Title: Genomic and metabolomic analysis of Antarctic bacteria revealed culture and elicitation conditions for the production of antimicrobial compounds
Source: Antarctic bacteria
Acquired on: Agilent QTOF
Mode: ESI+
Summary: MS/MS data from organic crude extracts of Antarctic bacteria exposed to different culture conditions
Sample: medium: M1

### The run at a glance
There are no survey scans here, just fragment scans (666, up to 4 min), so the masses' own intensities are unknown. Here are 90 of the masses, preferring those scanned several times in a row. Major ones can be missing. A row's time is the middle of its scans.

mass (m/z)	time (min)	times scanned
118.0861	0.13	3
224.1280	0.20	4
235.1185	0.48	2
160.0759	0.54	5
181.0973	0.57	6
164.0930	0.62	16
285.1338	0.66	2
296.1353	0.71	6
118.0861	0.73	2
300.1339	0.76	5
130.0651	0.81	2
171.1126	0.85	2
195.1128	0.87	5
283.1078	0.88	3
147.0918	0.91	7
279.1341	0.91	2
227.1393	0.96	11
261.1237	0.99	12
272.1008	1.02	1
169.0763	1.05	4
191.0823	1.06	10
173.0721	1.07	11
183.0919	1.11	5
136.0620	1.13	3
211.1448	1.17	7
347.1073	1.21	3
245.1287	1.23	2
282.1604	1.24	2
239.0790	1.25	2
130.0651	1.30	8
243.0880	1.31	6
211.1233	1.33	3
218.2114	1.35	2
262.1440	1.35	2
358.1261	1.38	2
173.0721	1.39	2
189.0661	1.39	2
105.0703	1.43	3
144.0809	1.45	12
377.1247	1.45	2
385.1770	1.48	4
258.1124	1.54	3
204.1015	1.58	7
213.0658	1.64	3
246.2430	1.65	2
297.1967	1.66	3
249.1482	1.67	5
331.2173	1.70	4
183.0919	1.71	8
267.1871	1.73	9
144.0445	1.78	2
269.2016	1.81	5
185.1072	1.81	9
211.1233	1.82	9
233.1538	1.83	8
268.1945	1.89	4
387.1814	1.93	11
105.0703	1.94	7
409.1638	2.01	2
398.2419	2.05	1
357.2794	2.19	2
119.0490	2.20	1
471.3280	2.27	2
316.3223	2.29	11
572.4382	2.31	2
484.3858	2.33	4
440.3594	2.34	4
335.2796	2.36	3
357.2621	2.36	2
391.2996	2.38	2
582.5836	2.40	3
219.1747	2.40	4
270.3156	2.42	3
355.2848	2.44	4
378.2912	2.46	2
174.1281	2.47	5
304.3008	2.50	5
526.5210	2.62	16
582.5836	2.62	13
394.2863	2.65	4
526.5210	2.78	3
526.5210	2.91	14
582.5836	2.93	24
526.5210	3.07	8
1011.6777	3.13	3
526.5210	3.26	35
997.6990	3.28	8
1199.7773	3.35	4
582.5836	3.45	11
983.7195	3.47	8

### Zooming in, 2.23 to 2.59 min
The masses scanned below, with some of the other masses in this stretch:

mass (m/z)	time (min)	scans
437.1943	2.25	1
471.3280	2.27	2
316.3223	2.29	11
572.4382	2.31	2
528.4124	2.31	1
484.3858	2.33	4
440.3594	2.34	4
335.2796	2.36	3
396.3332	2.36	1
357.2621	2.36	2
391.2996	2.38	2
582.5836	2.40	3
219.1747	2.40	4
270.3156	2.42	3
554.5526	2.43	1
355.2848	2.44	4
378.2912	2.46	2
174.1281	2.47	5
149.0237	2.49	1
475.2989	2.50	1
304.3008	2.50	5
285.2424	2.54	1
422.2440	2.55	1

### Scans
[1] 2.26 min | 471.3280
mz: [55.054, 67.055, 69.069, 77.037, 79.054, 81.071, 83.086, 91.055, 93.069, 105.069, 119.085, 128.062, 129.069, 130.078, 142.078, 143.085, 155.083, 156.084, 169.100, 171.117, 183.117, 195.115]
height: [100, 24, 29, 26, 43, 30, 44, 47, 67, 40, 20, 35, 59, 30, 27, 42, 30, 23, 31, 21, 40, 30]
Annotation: By mass alone: 171.117 C13H15+, 143.085 C11H11+, 119.085 C9H11+, 91.055 C7H7+, 83.086 C6H11+, 81.071 C6H9+, 79.054 C6H7+, 69.069 C5H9+, 67.055 C5H7+, 55.054 C4H7+. Often a marker: 91.055 (benzyl or tropylium); isomers are possible. Formula candidates: C26H47O7+ 0.48; C24H48NaO7+ 0.15; C33H43O2+ 0.09. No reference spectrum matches.

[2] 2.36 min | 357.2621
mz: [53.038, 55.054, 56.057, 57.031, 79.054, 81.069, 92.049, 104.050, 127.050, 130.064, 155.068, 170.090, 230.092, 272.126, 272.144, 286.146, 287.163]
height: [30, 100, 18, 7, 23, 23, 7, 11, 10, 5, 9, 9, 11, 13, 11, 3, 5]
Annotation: Ion formula probably C20H37O5+. Confidence 0.64.
Peak formulas, by exact mass: 53.038 = C4H5+ | 55.054 = C4H7+ | 79.054 = C6H7+ | 81.069 = C6H9+ | 155.068 = C8H11O3+

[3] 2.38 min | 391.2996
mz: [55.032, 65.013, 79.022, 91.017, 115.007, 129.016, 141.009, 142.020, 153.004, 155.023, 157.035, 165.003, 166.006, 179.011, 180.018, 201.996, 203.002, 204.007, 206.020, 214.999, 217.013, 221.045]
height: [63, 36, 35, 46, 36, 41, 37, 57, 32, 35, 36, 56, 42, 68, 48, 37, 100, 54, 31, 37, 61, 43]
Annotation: Formula: undetermined. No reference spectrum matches.

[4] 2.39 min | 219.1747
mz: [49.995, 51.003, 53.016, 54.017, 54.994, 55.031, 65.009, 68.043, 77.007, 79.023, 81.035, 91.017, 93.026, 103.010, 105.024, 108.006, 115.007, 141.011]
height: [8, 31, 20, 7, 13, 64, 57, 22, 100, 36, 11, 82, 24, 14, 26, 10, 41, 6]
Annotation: Ion formula probably C15H23O+. This scan alone may not settle the call. Some main peaks are unassigned, so the spectrum may be mixed.

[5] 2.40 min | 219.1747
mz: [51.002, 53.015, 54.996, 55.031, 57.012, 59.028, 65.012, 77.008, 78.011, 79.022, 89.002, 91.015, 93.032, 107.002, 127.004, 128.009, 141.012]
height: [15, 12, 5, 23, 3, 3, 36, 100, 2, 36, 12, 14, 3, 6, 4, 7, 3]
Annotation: Ion formula probably C15H23O+. This scan alone may not settle the call. Some main peaks are unassigned, so the spectrum may be mixed.

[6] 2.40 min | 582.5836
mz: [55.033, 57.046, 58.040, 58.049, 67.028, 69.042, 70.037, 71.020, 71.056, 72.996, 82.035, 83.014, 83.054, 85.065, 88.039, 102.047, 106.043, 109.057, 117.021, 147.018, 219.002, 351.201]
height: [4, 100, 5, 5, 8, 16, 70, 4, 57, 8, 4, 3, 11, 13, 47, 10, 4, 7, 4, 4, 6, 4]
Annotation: By mass alone: 88.039 C3H6NO2+, 67.028 C3H3N2+. Formula: undetermined. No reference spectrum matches.

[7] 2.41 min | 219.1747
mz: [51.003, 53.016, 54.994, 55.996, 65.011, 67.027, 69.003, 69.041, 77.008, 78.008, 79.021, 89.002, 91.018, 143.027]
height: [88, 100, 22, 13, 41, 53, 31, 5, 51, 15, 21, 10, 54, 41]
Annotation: Ion formula probably C15H23O+. This scan alone may not settle the call. Some main peaks are unassigned, so the spectrum may be mixed.

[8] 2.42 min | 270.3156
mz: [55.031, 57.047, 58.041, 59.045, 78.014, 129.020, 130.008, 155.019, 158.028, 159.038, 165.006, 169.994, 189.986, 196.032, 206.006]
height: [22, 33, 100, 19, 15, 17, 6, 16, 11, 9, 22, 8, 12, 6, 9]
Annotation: Composition C18H40N+; not identified further. This scan alone may not settle the call. Some main peaks are unassigned, so the spectrum may be mixed.

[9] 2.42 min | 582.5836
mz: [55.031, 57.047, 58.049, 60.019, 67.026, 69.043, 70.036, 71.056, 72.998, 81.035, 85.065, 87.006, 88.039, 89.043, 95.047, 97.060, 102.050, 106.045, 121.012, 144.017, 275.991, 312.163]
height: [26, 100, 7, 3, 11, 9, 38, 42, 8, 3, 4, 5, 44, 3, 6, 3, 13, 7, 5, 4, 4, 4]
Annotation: By mass alone: 88.039 C3H6NO2+, 87.006 C3H3O3+. Formula: undetermined. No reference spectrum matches.

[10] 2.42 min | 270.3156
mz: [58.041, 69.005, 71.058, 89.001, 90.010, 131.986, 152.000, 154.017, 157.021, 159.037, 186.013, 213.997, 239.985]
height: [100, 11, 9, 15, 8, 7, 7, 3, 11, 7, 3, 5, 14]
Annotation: Composition C18H40N+; not identified further. This scan alone may not settle the call. Some main peaks are unassigned, so the spectrum may be mixed.

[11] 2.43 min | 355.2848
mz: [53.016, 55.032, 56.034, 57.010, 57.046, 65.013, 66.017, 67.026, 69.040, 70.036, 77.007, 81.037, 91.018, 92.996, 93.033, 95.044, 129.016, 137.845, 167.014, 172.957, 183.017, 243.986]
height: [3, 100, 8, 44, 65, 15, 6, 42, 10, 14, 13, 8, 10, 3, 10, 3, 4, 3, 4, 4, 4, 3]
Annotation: Composition C21H39O4+; not identified further. This scan alone may not settle the call. Some main peaks are unassigned, so the spectrum may be mixed.

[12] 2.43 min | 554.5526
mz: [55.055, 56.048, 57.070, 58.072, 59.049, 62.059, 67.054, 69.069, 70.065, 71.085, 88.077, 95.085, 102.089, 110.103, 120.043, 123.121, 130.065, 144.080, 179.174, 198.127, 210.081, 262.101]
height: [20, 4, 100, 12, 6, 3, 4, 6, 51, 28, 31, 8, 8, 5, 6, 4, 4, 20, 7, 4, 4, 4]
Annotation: Ion formula probably C35H72NO3+. Confidence 0.88.
Peak formulas, by exact mass: 55.055 = C4H7+ | 57.070 = C4H9+ | 59.049 = C3H7O+ | 67.054 = C5H7+ | 69.069 = C5H9+ | 71.085 = C5H11+ | 95.085 = C7H11+

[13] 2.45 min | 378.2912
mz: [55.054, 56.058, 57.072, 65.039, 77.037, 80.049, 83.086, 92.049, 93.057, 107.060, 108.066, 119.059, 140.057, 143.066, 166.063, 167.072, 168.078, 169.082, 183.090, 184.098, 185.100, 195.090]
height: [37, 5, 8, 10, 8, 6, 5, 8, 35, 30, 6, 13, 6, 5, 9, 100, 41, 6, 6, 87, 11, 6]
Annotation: By mass alone: 65.039 C5H5+, 55.054 C4H7+. Formula: undetermined. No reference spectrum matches.

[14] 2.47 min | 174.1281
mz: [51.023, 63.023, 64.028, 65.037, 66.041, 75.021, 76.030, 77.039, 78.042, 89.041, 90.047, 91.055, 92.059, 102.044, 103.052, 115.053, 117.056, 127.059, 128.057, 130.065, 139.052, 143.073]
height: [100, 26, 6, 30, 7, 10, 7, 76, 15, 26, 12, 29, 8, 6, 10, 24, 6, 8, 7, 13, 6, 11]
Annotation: Tentatively 2,2,4-Trimethyl-1,2-dihydroquinoline, CC1=CC(C)(C)Nc2ccccc21 (C12H15N, [M+H]+). Confidence 0.56.
Possible structures for C12H15N [M+H]+ (probability): 2,2,4-Trimethyl-1,2-dihydroquinoline, CC1=CC(C)(C)Nc2ccccc21: 56% | not listed: 44%
Peak formulas, by exact mass: 51.023 = C4H3+ (loss of C8H13N) | 63.023 = C5H3+ (loss of C7H13N) | 65.037 = C5H5+ (loss of C7H11N) | 77.039 = C6H5+ (loss of C6H11N) | 91.055 = C7H7+ (loss of C5H9N) | 115.053 = C9H7+ (loss of C3H9N) | 130.065 = C9H8N+ (loss of C3H8)

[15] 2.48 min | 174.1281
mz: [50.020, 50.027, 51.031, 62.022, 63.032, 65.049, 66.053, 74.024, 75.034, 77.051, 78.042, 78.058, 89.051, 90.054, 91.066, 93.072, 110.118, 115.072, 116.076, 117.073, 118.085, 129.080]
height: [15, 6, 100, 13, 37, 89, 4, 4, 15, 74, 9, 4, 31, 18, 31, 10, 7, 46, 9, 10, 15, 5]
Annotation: Composition C12H16N+; not identified further. This scan alone may not settle the call. Some main peaks are unassigned, so the spectrum may be mixed.

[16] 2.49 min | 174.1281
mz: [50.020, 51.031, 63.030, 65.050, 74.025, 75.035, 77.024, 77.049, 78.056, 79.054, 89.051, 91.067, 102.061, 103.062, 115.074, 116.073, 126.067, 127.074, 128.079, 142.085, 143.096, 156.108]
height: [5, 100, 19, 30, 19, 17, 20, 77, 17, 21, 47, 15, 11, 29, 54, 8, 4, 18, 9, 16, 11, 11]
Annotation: Composition C12H16N+; not identified further. This scan alone may not settle the call. Some main peaks are unassigned, so the spectrum may be mixed.

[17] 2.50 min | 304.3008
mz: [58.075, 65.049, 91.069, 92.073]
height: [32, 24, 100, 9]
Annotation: Composition C21H38N+; not identified further. Some main peaks are unassigned, so the spectrum may be mixed.

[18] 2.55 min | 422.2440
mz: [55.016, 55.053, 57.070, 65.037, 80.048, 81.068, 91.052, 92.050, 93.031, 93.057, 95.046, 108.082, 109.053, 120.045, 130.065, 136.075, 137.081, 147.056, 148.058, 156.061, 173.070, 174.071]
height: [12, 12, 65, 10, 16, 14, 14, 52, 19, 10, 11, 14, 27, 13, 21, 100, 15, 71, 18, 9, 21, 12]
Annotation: By mass alone: 130.065 C9H8N+, 57.070 C4H9+, 55.053 C4H7+, 55.016 C3H3O+. Often a marker: 130.065 (indole methylene); isomers are possible. Formula: undetermined. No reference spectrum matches.

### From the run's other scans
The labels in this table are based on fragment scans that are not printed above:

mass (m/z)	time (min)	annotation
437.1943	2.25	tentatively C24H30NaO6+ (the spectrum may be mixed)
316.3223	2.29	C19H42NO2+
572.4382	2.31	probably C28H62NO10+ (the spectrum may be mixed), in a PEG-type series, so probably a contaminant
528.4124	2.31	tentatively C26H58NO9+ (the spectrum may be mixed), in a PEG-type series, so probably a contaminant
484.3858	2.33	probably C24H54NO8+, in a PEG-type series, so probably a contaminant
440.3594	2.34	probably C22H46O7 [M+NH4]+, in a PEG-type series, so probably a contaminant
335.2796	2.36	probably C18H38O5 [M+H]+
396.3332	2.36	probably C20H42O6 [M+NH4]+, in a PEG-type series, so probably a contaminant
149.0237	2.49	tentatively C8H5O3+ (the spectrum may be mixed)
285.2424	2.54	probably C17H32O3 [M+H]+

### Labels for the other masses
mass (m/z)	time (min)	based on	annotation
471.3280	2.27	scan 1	unassigned
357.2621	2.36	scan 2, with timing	tentatively C20H37O5+, though it may just be [M+Na]+ of the molecule that gives 335.2796 (C18H38O5)
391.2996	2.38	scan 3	unassigned
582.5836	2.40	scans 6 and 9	unassigned
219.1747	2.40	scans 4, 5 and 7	tentatively C15H23O+ (the spectrum may be mixed)
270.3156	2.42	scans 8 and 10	probably C18H40N+ (the spectrum may be mixed)
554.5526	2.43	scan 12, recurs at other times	tentatively C35H72NO3+ (perhaps background, or a peak's tail)
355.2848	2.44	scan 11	probably C21H39O4+ (the spectrum may be mixed)
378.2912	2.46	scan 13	unassigned
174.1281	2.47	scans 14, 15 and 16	tentatively 2,2,4-Trimethyl-1,2-dihydroquinoline, C12H15N [M+H]+, usually a lab contaminant
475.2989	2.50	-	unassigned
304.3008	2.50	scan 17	probably C21H38N+ (the spectrum may be mixed)
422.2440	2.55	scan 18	unassigned